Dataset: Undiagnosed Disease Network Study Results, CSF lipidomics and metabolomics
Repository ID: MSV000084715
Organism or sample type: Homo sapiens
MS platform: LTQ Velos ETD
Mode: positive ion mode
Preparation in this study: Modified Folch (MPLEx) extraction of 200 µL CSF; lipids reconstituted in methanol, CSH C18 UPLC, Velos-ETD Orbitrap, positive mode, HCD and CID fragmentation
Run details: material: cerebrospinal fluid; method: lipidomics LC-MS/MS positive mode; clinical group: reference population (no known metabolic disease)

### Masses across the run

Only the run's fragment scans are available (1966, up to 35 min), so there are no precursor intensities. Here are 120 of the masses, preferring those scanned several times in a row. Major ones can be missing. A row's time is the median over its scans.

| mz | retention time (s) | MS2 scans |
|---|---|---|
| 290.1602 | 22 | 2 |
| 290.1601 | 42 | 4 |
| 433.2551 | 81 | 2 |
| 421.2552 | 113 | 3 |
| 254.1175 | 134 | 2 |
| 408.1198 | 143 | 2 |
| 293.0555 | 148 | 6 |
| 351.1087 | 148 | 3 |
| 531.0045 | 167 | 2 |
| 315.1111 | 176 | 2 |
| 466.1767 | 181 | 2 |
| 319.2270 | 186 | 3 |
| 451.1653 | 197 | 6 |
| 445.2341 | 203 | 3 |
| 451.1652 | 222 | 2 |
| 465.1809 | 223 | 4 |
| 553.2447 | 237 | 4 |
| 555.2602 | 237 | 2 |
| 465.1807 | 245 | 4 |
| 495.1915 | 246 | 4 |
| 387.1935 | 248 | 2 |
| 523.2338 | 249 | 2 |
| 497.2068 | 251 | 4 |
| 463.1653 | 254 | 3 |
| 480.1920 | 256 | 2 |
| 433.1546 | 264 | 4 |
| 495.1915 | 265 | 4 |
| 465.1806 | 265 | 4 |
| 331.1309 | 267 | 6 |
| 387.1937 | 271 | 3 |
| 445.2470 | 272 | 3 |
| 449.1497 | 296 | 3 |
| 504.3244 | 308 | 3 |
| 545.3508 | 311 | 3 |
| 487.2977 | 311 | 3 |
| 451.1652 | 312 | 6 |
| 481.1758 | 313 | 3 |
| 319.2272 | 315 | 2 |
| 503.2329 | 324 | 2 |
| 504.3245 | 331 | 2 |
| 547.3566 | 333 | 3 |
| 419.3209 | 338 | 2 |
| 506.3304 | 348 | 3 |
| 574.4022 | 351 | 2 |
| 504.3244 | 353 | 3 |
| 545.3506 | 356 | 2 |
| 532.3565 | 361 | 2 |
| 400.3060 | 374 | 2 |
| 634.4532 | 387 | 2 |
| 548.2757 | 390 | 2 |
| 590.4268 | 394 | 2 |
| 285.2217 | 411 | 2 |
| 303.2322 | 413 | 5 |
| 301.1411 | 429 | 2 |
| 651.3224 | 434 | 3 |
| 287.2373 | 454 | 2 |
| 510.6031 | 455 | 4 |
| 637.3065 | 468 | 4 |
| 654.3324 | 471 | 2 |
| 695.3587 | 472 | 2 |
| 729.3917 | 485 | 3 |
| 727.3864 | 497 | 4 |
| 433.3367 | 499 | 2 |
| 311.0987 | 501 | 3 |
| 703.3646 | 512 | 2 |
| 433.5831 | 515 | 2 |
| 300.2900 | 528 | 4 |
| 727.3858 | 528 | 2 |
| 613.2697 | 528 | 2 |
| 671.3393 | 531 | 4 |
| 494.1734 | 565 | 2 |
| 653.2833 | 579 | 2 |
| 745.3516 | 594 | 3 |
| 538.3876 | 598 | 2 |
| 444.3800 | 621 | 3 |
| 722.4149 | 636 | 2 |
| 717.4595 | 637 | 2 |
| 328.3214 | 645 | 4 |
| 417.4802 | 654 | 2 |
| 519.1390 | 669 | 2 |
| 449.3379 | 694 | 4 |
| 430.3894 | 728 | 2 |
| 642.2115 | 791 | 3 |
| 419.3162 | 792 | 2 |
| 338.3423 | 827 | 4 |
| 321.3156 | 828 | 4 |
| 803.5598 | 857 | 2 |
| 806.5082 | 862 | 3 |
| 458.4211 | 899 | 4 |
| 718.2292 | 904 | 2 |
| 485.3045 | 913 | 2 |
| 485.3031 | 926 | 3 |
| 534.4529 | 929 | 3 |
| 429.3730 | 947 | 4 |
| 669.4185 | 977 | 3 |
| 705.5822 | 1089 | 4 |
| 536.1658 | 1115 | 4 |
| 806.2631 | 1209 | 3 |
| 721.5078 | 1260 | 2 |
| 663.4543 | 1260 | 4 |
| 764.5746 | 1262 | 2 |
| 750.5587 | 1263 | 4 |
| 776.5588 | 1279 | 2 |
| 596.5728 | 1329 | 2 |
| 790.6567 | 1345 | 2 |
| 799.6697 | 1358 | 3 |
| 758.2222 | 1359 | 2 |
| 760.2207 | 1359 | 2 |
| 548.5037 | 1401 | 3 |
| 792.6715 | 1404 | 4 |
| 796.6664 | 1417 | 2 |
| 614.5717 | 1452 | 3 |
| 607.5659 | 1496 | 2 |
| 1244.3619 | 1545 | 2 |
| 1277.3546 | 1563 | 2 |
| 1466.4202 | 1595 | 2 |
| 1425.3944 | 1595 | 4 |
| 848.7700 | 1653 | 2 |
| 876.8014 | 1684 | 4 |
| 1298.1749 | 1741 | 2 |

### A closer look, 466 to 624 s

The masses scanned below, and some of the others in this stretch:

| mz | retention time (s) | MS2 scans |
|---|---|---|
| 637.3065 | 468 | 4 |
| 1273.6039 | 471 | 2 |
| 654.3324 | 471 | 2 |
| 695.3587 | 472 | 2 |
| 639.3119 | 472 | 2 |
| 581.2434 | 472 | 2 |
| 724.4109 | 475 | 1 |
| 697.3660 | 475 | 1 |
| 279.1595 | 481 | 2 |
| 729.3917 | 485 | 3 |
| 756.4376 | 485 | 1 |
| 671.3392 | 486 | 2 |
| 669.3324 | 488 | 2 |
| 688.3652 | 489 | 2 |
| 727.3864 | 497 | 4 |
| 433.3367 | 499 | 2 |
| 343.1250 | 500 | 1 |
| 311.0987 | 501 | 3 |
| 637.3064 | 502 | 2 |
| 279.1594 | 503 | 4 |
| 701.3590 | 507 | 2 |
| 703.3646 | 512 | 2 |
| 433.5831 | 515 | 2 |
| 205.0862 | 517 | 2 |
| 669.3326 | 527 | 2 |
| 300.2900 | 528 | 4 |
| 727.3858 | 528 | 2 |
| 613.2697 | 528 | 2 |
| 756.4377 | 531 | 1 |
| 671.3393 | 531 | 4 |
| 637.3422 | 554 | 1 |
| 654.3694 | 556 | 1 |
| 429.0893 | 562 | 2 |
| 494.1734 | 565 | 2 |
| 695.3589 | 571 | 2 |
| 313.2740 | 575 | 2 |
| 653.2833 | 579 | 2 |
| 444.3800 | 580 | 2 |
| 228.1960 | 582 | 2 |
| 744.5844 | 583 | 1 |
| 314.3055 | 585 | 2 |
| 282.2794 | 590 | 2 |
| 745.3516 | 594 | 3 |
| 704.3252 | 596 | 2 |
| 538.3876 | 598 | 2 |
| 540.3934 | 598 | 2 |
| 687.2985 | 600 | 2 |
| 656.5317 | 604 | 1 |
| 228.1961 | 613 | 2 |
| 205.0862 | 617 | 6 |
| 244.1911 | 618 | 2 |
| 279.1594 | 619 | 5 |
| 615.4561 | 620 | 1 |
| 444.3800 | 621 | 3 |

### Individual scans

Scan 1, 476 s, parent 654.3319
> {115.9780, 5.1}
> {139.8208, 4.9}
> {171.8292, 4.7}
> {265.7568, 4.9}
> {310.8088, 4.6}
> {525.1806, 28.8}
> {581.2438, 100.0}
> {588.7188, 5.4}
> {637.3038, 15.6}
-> Fragment formulas: 637.3038 C33H51O8P2+, 581.2438 C29H43O8P2+, 525.1806 C25H35O8P2+. Best ion formula, uncertain: C33H54NO8P2+. Confidence 0.58.
Structure candidates for C33H50O8P2 [M+NH4]+, most likely first: CC(C)(C)c1ccc(OP2(=O)OCC3(CO2)COP(=O)(Oc2ccc(C(C)(C)C)cc2C(C)(C)C)OC3)c(C(C)(C)C)c1 33%; other 67%

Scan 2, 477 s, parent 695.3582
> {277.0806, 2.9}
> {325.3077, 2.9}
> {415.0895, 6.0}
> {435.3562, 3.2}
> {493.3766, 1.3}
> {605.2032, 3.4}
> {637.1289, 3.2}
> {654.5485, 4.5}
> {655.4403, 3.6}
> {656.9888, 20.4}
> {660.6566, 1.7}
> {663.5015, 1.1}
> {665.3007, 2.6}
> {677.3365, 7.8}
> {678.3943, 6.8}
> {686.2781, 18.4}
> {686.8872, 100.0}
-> Best ion formula, uncertain: C35H57N2O8P2+. Another ion of the same compound would help confirm this. Some main peaks are unassigned, so the spectrum may be mixed.

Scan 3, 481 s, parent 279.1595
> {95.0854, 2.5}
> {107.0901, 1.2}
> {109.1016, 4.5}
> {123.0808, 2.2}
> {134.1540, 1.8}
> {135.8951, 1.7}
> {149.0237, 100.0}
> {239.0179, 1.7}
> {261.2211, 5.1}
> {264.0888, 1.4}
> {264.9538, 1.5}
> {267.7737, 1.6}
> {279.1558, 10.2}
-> Fragment formulas: 149.0237 C8H5O3+, 109.1016 C8H13+. [M+H]+ of C16H22O4; a weak lead is Dibutyl phthalate, CCCCOC(=O)c1ccccc1C(=O)OCCCC or something close to it. Confidence 0.51. Likely class: Benzene and substituted derivatives.

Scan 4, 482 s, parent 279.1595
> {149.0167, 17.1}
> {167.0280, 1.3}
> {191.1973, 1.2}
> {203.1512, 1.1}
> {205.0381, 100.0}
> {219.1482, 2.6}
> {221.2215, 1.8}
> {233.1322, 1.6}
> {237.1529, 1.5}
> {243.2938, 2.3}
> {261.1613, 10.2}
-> Composition C16H23O4+; not identified further. A better scan would help confirm this. Some main peaks are unassigned, so the spectrum may be mixed.

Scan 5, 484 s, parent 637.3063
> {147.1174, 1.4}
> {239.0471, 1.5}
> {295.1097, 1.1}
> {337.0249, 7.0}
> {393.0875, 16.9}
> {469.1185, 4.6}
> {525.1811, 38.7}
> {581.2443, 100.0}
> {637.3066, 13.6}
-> Neutral losses: C4H8 to 581.2443. Best ion formula, uncertain: C33H51O8P2+. Another ion of the same compound would help confirm this. Confidence 0.68.

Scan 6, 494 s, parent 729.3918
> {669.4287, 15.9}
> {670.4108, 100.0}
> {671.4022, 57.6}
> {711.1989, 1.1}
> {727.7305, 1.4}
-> No confident formula. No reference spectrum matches.

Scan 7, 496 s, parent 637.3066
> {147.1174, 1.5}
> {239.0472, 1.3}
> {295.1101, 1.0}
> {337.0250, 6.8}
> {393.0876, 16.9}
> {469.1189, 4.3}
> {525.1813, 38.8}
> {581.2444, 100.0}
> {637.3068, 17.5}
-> Neutral losses: C4H8 to 581.2444. Formula candidates: C29H49O15+ 0.89. If right, neutral C29H48O15, [M+H]+. If C29H49O15+: fragment formulas: 581.2444 C25H41O15+, 525.1813 C21H33O15+. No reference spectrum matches.

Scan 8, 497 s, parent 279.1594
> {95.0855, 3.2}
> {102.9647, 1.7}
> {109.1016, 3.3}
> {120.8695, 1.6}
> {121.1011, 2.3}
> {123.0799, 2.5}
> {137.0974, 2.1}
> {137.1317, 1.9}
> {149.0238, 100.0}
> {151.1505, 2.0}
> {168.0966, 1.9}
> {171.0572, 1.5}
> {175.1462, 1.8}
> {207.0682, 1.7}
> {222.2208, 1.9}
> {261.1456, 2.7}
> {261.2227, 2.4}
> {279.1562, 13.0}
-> [M+H]+ of C16H22O4; a weak lead is Dibutyl phthalate, CCCCOC(=O)c1ccccc1C(=O)OCCCC or something close to it. Confidence 0.51. Likely class: Benzene and substituted derivatives.

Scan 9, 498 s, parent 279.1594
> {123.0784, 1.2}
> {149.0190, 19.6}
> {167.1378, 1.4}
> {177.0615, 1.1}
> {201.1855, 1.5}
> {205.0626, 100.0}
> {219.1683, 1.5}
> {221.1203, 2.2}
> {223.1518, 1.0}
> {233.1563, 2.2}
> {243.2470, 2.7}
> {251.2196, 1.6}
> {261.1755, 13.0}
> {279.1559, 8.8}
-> Composition C16H23O4+; not identified further. A better scan would help confirm this. Some main peaks are unassigned, so the spectrum may be mixed.

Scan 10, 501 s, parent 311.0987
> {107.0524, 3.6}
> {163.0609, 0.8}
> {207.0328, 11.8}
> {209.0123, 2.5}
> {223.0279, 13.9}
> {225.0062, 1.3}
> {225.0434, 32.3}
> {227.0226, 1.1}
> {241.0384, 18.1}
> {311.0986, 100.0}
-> Likely siloxane background ion. Confidence 0.95.

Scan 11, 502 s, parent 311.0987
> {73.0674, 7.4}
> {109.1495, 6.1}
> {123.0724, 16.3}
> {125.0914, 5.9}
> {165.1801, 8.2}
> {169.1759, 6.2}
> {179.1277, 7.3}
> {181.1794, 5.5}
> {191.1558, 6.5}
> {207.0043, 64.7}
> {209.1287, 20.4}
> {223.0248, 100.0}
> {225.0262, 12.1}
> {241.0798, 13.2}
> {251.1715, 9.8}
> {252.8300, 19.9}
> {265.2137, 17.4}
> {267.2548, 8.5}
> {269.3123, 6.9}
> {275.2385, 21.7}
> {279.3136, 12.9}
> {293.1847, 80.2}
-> Likely siloxane background ion. A better scan would help confirm this. Confidence 0.93.

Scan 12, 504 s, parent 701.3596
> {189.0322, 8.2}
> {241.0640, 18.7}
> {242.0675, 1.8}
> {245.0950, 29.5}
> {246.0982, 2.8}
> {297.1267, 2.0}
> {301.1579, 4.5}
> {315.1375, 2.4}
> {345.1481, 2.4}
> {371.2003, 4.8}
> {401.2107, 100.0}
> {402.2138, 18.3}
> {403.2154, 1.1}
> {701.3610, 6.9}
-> Assigned ions: 401.2107 C20H34O6P+, 245.0950 C11H18O4P+, 189.0322 C7H10O4P+. Best ion formula, uncertain: C35H59O10P2+. Confidence 0.75.

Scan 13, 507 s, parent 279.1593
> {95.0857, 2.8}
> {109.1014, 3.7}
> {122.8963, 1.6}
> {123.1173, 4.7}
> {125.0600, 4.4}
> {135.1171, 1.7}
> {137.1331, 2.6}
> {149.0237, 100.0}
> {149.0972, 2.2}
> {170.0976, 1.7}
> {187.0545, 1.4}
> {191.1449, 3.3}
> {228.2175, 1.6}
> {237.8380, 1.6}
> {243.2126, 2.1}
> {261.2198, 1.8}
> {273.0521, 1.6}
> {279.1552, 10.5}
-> Assigned product ions: 149.0237 C8H5O3+, 123.1173 C9H15+. [M+H]+ of C16H22O4; a weak lead is Dibutyl phthalate, CCCCOC(=O)c1ccccc1C(=O)OCCCC or something close to it. Confidence 0.51. Likely class: Benzene and substituted derivatives.

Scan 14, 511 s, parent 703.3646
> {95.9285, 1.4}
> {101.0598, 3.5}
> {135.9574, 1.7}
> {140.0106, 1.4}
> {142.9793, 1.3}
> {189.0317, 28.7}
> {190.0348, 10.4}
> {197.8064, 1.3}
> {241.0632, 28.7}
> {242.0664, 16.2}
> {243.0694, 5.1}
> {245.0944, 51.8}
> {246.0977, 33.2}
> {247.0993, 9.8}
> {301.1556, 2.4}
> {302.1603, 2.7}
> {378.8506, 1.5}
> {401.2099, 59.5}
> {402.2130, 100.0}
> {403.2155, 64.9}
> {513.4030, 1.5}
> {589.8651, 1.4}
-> Best ion formula, uncertain: C35H59O10P2+. What was isolated is the M+2 isotope of that ion. Confidence 0.70.

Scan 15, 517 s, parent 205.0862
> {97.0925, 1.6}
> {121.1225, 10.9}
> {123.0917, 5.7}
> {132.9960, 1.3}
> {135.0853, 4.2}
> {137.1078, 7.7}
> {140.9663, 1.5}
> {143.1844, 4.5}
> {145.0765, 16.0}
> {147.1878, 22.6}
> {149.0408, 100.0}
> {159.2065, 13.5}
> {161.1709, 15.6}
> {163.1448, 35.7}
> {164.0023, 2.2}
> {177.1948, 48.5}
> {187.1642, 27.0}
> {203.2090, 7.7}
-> Best ion formula, uncertain: C12H13O3+. A better scan would help confirm this. Some main peaks are unassigned, so the spectrum may be mixed.

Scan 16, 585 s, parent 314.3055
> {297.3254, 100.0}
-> Composition C19H40NO2+; not identified further. A better scan would help confirm this. Some main peaks are unassigned, so the spectrum may be mixed.

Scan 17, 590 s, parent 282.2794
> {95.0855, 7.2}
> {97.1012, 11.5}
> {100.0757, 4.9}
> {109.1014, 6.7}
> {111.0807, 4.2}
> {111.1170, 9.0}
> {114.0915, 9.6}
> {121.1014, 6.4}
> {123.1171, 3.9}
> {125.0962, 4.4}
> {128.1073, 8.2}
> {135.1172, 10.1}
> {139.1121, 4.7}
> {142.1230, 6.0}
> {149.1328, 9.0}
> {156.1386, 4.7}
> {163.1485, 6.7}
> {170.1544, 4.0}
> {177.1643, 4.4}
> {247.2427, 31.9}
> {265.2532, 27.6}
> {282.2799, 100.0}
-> Neutral losses: NH3 to 265.2532, H2O + NH3 to 247.2427. Fragment formulas: 265.2532 C18H33O+, 247.2427 C18H31+, 149.1328 C11H17+, 135.1172 C10H15+, 114.0915 C6H12NO+, 97.1012 C7H13+. A weak lead: FA 18:1 amide, C18H35NO, [M+H]+. Confidence 0.61.

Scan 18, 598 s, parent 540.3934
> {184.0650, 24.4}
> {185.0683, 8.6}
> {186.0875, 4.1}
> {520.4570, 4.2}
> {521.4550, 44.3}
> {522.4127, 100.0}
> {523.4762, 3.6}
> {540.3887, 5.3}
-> Composition C27H57NO7P+; not identified further. What was isolated is the M+2 isotope of that ion.

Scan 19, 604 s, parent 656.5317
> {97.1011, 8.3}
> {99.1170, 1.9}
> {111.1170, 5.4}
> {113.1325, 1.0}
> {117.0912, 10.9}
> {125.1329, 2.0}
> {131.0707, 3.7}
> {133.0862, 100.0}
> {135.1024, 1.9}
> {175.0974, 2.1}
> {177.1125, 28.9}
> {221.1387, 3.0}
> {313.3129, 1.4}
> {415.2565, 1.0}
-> Peaks explained: 117.0912 C6H13O2+, 111.1170 C8H15+, 97.1011 C7H13+. [M+NH4]+ of C34H70O10; a weak lead is CCCCCCCCCCCCCCCCOCCOCCOCCOCCOCCOCCOCCOCCOCCO or something close to it. Confidence 0.63. Likely class: Organooxygen compounds.

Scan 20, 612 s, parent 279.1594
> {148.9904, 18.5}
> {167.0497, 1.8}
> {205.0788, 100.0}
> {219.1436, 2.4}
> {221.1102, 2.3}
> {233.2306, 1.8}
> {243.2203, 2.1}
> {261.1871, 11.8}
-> C16H23O4+; most likely C16H22O4 as [M+H]+. No structure assigned. Some main peaks are unassigned, so the spectrum may be mixed.

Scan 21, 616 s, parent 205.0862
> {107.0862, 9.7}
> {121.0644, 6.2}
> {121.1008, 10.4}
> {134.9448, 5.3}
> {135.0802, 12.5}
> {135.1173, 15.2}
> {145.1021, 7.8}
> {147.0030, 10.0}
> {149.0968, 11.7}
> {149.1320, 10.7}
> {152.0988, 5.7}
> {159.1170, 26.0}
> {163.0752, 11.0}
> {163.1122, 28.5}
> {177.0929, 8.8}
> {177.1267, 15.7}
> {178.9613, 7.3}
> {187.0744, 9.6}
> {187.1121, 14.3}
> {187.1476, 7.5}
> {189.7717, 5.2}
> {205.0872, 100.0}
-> Neutral losses: C2H2O to 163.0752. Best ion formula, uncertain: C12H13O3+. A better scan would help confirm this.

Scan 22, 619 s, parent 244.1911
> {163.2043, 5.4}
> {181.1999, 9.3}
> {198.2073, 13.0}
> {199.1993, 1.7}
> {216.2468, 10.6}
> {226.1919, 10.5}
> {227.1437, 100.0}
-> Composition C13H26NO3+; not identified further. A better scan would help confirm this. Some main peaks are unassigned, so the spectrum may be mixed.

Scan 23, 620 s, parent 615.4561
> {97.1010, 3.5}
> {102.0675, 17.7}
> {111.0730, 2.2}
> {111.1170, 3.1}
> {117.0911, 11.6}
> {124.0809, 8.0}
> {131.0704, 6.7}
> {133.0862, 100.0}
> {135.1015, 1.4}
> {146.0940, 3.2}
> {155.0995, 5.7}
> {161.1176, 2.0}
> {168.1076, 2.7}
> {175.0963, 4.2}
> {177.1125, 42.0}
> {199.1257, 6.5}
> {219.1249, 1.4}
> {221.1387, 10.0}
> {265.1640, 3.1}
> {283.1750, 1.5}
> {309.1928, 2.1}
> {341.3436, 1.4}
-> Small ions: 133.0862 C6H13O3+, 131.0704 C6H11O3+, 117.0911 C6H13O2+. Possible markers: 133.0862 (polyethylene glycol unit). No confident formula. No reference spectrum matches.

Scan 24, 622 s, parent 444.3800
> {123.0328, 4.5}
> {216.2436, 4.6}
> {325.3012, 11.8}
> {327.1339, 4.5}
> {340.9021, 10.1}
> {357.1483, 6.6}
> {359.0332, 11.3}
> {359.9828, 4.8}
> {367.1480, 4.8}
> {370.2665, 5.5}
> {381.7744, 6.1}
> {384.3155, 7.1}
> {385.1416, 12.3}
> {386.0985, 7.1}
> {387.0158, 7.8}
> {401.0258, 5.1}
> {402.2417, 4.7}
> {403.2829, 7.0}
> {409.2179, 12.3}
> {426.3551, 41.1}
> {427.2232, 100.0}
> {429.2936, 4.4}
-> Likely siloxane background ion. A better scan would help confirm this. Confidence 0.93.

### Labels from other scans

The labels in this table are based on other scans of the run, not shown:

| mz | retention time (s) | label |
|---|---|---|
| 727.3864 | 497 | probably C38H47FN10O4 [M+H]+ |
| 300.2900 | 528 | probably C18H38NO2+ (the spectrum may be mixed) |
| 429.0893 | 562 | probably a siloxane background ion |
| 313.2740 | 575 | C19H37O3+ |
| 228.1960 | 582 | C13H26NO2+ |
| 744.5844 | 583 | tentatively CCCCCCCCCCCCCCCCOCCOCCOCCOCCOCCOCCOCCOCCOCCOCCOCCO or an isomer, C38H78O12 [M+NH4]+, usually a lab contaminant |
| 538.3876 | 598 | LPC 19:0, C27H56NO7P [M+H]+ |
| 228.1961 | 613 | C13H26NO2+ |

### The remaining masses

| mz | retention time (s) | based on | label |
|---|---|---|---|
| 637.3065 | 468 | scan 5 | tentatively C33H51O8P2+ |
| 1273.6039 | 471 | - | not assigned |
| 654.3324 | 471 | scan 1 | tentatively C33H54NO8P2+ |
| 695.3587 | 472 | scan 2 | tentatively C35H57N2O8P2+ (the spectrum may be mixed) |
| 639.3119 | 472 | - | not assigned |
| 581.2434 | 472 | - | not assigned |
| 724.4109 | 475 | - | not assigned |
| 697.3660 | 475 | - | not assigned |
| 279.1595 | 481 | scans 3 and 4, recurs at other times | tentatively Dibutyl phthalate or an isomer, C16H22O4 [M+H]+, usually a lab contaminant (perhaps background, or a peak's tail) |
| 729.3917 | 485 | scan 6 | not assigned |
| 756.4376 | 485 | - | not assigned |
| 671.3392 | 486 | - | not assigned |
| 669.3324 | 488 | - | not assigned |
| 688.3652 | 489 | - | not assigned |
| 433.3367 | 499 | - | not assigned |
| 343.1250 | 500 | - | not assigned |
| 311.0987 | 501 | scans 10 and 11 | probably a siloxane background ion |
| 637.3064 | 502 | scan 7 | not assigned |
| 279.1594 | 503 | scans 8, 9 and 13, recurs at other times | tentatively Dibutyl phthalate or an isomer, C16H22O4 [M+H]+, usually a lab contaminant (perhaps background, or a peak's tail) |
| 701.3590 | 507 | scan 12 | tentatively C35H59O10P2+ |
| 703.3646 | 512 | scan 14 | perhaps an isotope peak of C35H59O10P2+ |
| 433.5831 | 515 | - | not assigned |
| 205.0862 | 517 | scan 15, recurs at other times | tentatively C12H13O3+ (the spectrum may be mixed) (perhaps background, or a peak's tail) |
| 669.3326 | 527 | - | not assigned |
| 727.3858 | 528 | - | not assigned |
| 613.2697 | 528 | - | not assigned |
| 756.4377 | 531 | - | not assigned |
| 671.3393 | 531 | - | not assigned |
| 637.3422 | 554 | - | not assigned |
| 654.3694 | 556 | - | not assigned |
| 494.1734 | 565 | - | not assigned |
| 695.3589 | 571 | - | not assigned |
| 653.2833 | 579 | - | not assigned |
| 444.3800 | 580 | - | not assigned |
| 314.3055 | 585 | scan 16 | probably C19H40NO2+ (the spectrum may be mixed) |
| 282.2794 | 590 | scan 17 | tentatively FA 18:1 amide, C18H35NO [M+H]+, usually a lab contaminant |
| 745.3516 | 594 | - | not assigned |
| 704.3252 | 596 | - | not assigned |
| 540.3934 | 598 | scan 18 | perhaps an isotope peak of C27H57NO7P+ |
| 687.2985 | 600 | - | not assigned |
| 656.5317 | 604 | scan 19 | tentatively CCCCCCCCCCCCCCCCOCCOCCOCCOCCOCCOCCOCCOCCOCCO or an isomer, C34H70O10 [M+NH4]+, usually a lab contaminant |
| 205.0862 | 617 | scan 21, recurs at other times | tentatively C12H13O3+ (perhaps background, or a peak's tail) |
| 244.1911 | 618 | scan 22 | probably C13H26NO3+ (the spectrum may be mixed) |
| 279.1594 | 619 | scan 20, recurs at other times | probably C16H22O4 [M+H]+ (the spectrum may be mixed) (perhaps background, or a peak's tail) |
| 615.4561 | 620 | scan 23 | not assigned |
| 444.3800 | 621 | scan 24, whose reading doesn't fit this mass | not assigned |